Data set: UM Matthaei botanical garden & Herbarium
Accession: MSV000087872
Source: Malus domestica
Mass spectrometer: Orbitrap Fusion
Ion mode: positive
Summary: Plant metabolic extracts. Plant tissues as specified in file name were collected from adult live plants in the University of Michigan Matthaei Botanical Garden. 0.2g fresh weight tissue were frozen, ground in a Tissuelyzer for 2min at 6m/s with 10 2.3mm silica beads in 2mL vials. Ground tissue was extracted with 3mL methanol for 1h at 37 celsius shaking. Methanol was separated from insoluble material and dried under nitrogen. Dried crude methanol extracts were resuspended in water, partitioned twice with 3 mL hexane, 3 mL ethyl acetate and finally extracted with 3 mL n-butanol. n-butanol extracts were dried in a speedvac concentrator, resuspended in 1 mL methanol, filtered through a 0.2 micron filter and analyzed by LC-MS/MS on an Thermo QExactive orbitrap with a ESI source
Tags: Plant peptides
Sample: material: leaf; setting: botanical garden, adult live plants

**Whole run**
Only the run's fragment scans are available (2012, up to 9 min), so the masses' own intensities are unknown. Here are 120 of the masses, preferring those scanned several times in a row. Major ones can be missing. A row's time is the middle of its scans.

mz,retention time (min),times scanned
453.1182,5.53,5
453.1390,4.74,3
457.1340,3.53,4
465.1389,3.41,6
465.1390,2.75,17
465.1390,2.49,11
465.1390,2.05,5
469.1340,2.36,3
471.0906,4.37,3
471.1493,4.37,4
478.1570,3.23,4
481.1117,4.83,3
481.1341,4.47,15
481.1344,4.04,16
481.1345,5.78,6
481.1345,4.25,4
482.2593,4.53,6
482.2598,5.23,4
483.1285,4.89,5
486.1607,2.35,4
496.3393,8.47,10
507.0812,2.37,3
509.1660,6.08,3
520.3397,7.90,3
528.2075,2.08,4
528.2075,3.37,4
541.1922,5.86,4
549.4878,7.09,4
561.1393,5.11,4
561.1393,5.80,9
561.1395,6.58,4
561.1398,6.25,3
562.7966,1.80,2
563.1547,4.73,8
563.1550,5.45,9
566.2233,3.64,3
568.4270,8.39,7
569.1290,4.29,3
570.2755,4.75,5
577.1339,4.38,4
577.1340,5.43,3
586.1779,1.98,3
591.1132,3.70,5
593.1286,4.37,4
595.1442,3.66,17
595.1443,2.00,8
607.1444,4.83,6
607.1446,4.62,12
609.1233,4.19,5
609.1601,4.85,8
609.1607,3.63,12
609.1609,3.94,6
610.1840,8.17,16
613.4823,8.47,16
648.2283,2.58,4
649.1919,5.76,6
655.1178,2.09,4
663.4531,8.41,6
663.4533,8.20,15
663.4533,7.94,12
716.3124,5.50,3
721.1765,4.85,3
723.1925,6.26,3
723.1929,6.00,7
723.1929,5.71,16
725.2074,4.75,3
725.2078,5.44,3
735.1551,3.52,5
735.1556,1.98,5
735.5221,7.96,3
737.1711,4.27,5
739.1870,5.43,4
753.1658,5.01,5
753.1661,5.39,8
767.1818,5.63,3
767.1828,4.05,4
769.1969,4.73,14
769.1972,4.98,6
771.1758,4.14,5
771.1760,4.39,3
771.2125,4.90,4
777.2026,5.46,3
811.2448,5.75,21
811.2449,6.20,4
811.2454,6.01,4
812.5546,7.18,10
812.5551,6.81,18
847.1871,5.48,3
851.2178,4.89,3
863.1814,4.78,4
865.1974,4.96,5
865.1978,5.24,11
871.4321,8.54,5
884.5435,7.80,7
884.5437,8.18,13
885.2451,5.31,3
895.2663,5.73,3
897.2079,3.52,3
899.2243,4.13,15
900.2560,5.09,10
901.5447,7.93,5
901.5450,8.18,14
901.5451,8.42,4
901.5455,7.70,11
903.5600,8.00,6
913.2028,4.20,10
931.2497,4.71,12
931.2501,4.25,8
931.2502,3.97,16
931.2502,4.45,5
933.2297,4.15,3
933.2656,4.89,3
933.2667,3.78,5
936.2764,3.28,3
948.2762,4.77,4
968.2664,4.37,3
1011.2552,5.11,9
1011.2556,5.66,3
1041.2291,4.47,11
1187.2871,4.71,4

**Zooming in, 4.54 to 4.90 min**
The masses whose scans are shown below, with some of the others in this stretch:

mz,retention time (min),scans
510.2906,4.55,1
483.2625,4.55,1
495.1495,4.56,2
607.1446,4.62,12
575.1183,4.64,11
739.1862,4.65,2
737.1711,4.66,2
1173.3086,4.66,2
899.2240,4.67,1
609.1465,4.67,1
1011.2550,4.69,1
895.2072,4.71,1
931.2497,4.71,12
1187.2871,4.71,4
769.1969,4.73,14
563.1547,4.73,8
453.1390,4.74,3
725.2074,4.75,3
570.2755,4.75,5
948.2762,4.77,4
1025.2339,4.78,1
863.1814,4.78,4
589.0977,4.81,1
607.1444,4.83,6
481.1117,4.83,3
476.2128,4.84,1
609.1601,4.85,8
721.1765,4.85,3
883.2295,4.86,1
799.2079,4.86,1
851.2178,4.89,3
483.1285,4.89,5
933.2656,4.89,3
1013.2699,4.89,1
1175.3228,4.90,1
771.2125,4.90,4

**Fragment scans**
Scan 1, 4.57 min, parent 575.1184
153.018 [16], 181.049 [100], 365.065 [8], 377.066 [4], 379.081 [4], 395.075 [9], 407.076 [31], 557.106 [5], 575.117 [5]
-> C30H23O12+; most likely C30H22O12 as [M+H]+. No structure assigned.

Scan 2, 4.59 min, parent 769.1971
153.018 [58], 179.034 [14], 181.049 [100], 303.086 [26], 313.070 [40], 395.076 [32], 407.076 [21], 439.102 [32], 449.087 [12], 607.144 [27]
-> C37H37O18+; most likely C37H36O18 as [M+H]+. No structure assigned.

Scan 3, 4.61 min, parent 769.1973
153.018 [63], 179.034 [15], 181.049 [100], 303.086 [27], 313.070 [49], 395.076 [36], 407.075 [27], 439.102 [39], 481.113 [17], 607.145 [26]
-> C37H37O18+; most likely C37H36O18 as [M+H]+. No structure assigned.

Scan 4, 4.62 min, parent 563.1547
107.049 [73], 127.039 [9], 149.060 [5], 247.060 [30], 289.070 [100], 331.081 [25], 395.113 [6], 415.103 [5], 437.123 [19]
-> C30H27O11+; most likely C30H26O11 as [M+H]+. No structure assigned.

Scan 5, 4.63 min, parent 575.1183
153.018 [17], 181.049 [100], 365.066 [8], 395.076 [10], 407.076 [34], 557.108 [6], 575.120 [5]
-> Fragments: 407.076 C22H15O8+, 181.049 C9H9O4+, 153.018 C7H5O4+. C30H23O12+; most likely C30H22O12 as [M+H]+. No structure assigned.

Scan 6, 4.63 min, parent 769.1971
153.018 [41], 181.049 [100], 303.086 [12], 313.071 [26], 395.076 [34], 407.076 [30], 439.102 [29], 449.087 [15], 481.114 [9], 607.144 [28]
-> Fragments: 607.144 C31H27O13+, 439.102 C23H19O9+, 407.076 C22H15O8+, 395.076 C21H15O8+, 181.049 C9H9O4+, 153.018 C7H5O4+. C37H37O18+; most likely C37H36O18 as [M+H]+. No structure assigned.

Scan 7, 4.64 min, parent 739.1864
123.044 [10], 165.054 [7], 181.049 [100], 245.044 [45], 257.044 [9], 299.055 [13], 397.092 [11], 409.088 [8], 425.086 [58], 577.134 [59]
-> Mass differences fit C6H10O5 to 577.134. Assigned ions: 577.134 C30H25O12+, 181.049 C9H9O4+. C36H35O17+; most likely C36H34O17 as [M+H]+. No structure assigned. Class: Flavonoids.

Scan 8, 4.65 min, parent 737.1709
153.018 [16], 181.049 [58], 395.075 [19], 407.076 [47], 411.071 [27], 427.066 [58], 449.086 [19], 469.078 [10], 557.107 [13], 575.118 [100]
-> Mass differences fit C6H10O5 to 575.118, C6H12O6 to 557.107. Fragment formulas: 575.118 C30H23O12+, 427.066 C21H15O10+, 407.076 C22H15O8+, 181.049 C9H9O4+. C36H33O17+; most likely C36H32O17 as [M+H]+. No structure assigned.

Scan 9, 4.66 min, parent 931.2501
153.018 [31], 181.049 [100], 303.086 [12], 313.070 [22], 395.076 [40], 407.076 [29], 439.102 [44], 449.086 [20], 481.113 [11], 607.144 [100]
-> Mass differences fit C12H20O10 to 607.144. Ion formula probably C43H47O23+.

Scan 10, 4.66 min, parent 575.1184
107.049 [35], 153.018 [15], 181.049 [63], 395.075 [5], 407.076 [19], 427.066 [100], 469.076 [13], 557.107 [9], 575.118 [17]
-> C30H23O12+; most likely C30H22O12 as [M+H]+. No structure assigned.

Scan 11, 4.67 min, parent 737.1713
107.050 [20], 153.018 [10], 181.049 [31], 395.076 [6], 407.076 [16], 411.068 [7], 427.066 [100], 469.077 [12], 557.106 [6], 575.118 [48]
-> Mass differences fit C6H10O5 to 575.118. Fragments: 575.118 C30H23O12+, 469.077 C23H17O11+, 427.066 C21H15O10+, 407.076 C22H15O8+, 181.049 C9H9O4+, 107.050 C7H7O+. C36H33O17+; most likely C36H32O17 as [M+H]+. No structure assigned.

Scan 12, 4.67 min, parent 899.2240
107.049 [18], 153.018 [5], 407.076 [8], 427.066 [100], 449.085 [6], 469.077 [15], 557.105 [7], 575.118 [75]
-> Mass differences fit C12H20O10 to 575.118. Ion formula probably C40H44NaO22+. This ion alone may not settle the call.

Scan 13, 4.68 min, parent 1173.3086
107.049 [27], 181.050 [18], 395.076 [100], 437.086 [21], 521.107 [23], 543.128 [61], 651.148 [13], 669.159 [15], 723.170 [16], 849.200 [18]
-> Mass differences fit C12H20O10 to 849.200. Ion formula probably C57H57O27+. This scan alone may not settle the call.

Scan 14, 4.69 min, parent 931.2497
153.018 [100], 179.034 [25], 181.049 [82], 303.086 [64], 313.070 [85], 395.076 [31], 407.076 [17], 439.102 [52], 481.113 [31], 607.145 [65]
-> Mass differences fit C12H20O10 to 607.145. Ion formula probably C43H47O23+.

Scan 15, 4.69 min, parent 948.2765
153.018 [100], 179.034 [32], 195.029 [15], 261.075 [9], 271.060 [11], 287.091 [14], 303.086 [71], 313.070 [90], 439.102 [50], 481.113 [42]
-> Ion formula probably C43H50NO23+. This ion alone may not settle the call.

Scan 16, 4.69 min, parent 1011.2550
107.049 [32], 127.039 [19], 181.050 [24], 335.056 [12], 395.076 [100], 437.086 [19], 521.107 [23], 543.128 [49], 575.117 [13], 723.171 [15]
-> Ion formula probably C46H47N2O24+. This ion alone may not settle the call.

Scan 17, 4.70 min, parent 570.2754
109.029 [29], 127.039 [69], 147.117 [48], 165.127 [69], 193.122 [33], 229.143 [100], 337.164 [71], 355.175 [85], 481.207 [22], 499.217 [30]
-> C24H44NO14+; most likely C24H40O14 as [M+NH4]+. No structure assigned.

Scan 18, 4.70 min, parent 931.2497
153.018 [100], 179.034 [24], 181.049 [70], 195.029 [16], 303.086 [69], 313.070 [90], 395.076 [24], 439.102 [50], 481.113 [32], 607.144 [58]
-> Mass differences fit C12H20O10 to 607.144. Fragments: 313.070 C17H13O6+, 153.018 C7H5O4+. Ion formula probably C43H47O23+.

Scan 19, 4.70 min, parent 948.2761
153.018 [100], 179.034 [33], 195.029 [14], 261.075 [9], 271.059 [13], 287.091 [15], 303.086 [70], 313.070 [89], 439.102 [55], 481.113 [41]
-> Ion formula probably C43H50NO23+. This ion alone may not settle the call.

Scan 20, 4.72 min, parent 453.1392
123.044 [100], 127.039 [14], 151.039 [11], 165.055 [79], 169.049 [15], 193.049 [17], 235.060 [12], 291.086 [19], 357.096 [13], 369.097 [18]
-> Mass differences fit C6H10O5 to 291.086. Likely Aspalathin, O=C(CCc1ccc(O)c(O)c1)c1c(O)cc(O)c(C2OC(CO)C(O)C(O)C2O)c1O or a close isomer (C21H24O11, [M+H]+).
Candidates for C21H24O11 [M+H]+, with the chance of each:
Aspalathin, O=C(CCc1ccc(O)c(O)c1)c1c(O)cc(O)c(C2OC(CO)C(O)C(O)C2O)c1O (0.22)
none of these (0.78)

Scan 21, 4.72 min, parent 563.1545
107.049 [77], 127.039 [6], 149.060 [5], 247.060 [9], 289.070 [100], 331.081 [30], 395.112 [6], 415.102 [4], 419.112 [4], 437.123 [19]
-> C30H27O11+; most likely C30H26O11 as [M+H]+. No structure assigned.

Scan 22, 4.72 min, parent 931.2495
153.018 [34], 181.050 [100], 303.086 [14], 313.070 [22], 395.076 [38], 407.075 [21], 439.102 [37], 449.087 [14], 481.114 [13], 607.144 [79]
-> Mass differences fit C12H20O10 to 607.144. Fragments: 607.144 C31H27O13+, 439.102 C23H19O9+, 395.076 C21H15O8+, 313.070 C17H13O6+, 181.050 C9H9O4+, 153.018 C7H5O4+. Ion formula probably C43H47O23+.

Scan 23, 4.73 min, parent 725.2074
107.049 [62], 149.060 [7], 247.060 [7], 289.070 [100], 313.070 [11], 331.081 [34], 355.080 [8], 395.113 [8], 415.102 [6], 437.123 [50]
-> Fragments: 437.123 C24H21O8+, 355.080 C19H15O7+, 331.081 C17H15O7+, 313.070 C17H13O6+, 289.070 C15H13O6+, 107.049 C7H7O+. C36H37O16+; most likely C36H36O16 as [M+H]+. No structure assigned. Class: Flavonoids.

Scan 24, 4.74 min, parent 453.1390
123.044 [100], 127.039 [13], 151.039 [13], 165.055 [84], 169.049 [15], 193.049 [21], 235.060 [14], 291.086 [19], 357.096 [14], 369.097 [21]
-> Mass differences fit C6H10O5 to 291.086. Likely Aspalathin, O=C(CCc1ccc(O)c(O)c1)c1c(O)cc(O)c(C2OC(CO)C(O)C(O)C2O)c1O or a close isomer (C21H24O11, [M+H]+).
Candidates for C21H24O11 [M+H]+, with the chance of each:
Aspalathin, O=C(CCc1ccc(O)c(O)c1)c1c(O)cc(O)c(C2OC(CO)C(O)C(O)C2O)c1O (0.22)
none of these (0.78)

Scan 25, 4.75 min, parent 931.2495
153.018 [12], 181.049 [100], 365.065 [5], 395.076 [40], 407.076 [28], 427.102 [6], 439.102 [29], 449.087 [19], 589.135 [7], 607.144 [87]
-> Mass differences fit C12H20O10 to 607.144. Ion formula probably C43H47O23+.

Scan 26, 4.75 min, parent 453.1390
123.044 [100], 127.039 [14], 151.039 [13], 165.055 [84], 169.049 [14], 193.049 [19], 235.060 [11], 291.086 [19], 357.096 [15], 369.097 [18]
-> Mass differences fit C6H10O5 to 291.086. Peaks explained: 291.086 C15H15O6+, 193.049 C10H9O4+, 165.055 C9H9O3+, 123.044 C7H7O2+. Likely Aspalathin, O=C(CCc1ccc(O)c(O)c1)c1c(O)cc(O)c(C2OC(CO)C(O)C(O)C2O)c1O or a close isomer (C21H24O11, [M+H]+).
Candidates for C21H24O11 [M+H]+, with the chance of each:
Aspalathin, O=C(CCc1ccc(O)c(O)c1)c1c(O)cc(O)c(C2OC(CO)C(O)C(O)C2O)c1O (0.22)
none of these (0.78)

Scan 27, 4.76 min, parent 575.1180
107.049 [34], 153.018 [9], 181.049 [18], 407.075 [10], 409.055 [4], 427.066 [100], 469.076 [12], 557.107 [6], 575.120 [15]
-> C30H23O12+; most likely C30H22O12 as [M+H]+. No structure assigned.

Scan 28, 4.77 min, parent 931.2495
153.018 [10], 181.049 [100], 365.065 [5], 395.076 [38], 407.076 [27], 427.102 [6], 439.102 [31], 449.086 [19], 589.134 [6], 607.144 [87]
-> Mass differences fit C12H20O10 to 607.144. Ion formula probably C43H47O23+.

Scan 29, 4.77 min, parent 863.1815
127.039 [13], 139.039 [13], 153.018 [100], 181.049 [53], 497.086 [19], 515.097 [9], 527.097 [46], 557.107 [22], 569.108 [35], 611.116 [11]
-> Peaks explained: 181.049 C9H9O4+, 153.018 C7H5O4+. Ion formula probably C45H35O18+.

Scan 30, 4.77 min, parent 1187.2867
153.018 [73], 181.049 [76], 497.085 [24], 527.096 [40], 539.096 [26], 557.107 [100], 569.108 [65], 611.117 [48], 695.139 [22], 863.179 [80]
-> Mass differences fit C12H20O10 to 863.179. Ion formula probably C57H55O28+.

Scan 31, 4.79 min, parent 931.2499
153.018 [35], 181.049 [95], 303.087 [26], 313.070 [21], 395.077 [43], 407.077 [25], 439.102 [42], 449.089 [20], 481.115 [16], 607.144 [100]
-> Mass differences fit C12H20O10 to 607.144. Assigned ions: 607.144 C31H27O13+, 181.049 C9H9O4+. Ion formula probably C43H47O23+.

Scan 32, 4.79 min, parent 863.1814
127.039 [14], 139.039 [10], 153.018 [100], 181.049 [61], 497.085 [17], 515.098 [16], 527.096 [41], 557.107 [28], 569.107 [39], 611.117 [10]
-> Ion formula probably C45H35O18+.

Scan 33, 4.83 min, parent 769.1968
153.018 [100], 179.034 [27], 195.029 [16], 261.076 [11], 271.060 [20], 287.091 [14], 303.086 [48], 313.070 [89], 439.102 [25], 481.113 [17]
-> Assigned ions: 439.102 C23H19O9+, 313.070 C17H13O6+, 303.086 C16H15O6+, 271.060 C15H11O5+, 179.034 C9H7O4+, 153.018 C7H5O4+. C37H37O18+; most likely C37H36O18 as [M+H]+. No structure assigned.

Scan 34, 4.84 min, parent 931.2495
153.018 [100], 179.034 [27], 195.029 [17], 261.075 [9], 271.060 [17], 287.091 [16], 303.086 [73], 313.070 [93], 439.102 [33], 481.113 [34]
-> Ion formula probably C43H47O23+.

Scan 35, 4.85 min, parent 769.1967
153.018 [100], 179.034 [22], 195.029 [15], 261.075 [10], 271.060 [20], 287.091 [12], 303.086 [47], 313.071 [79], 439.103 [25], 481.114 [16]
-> C37H37O18+; most likely C37H36O18 as [M+H]+. No structure assigned.

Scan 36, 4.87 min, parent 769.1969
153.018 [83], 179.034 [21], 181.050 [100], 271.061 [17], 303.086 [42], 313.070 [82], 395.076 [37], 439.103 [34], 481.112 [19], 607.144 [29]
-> C37H37O18+; most likely C37H36O18 as [M+H]+. No structure assigned.

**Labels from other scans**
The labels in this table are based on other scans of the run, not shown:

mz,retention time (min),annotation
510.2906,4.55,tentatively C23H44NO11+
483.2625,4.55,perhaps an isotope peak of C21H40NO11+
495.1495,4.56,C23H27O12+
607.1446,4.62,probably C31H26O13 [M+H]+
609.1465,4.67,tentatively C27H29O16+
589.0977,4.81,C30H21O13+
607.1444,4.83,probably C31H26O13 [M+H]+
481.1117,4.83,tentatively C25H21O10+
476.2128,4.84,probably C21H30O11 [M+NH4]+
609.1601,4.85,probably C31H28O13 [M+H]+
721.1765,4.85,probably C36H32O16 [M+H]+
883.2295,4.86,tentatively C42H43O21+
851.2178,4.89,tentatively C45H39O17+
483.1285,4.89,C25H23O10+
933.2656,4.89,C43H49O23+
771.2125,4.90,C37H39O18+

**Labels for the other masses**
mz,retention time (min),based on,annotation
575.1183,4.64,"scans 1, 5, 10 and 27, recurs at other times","probably C30H22O12 [M+H]+ (perhaps background, or a peak's tail)"
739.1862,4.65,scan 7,probably C36H34O17 [M+H]+
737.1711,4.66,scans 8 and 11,probably C36H32O17 [M+H]+
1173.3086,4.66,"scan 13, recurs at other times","tentatively C57H57O27+ (perhaps background, or a peak's tail)"
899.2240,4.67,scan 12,tentatively C40H44NaO22+
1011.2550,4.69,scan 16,tentatively C46H47N2O24+
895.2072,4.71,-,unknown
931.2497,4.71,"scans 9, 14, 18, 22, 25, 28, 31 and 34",tentatively C43H47O23+
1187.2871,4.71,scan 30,tentatively C57H55O28+
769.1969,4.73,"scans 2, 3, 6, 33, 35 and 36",probably C37H36O18 [M+H]+
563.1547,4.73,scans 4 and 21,probably C30H26O11 [M+H]+
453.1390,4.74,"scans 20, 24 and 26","likely Aspalathin or an isomer, C21H24O11 [M+H]+"
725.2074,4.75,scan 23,probably C36H36O16 [M+H]+
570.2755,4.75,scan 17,probably C24H40O14 [M+NH4]+
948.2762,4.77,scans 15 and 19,tentatively C43H50NO23+
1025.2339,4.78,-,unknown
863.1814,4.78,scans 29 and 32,tentatively C45H35O18+
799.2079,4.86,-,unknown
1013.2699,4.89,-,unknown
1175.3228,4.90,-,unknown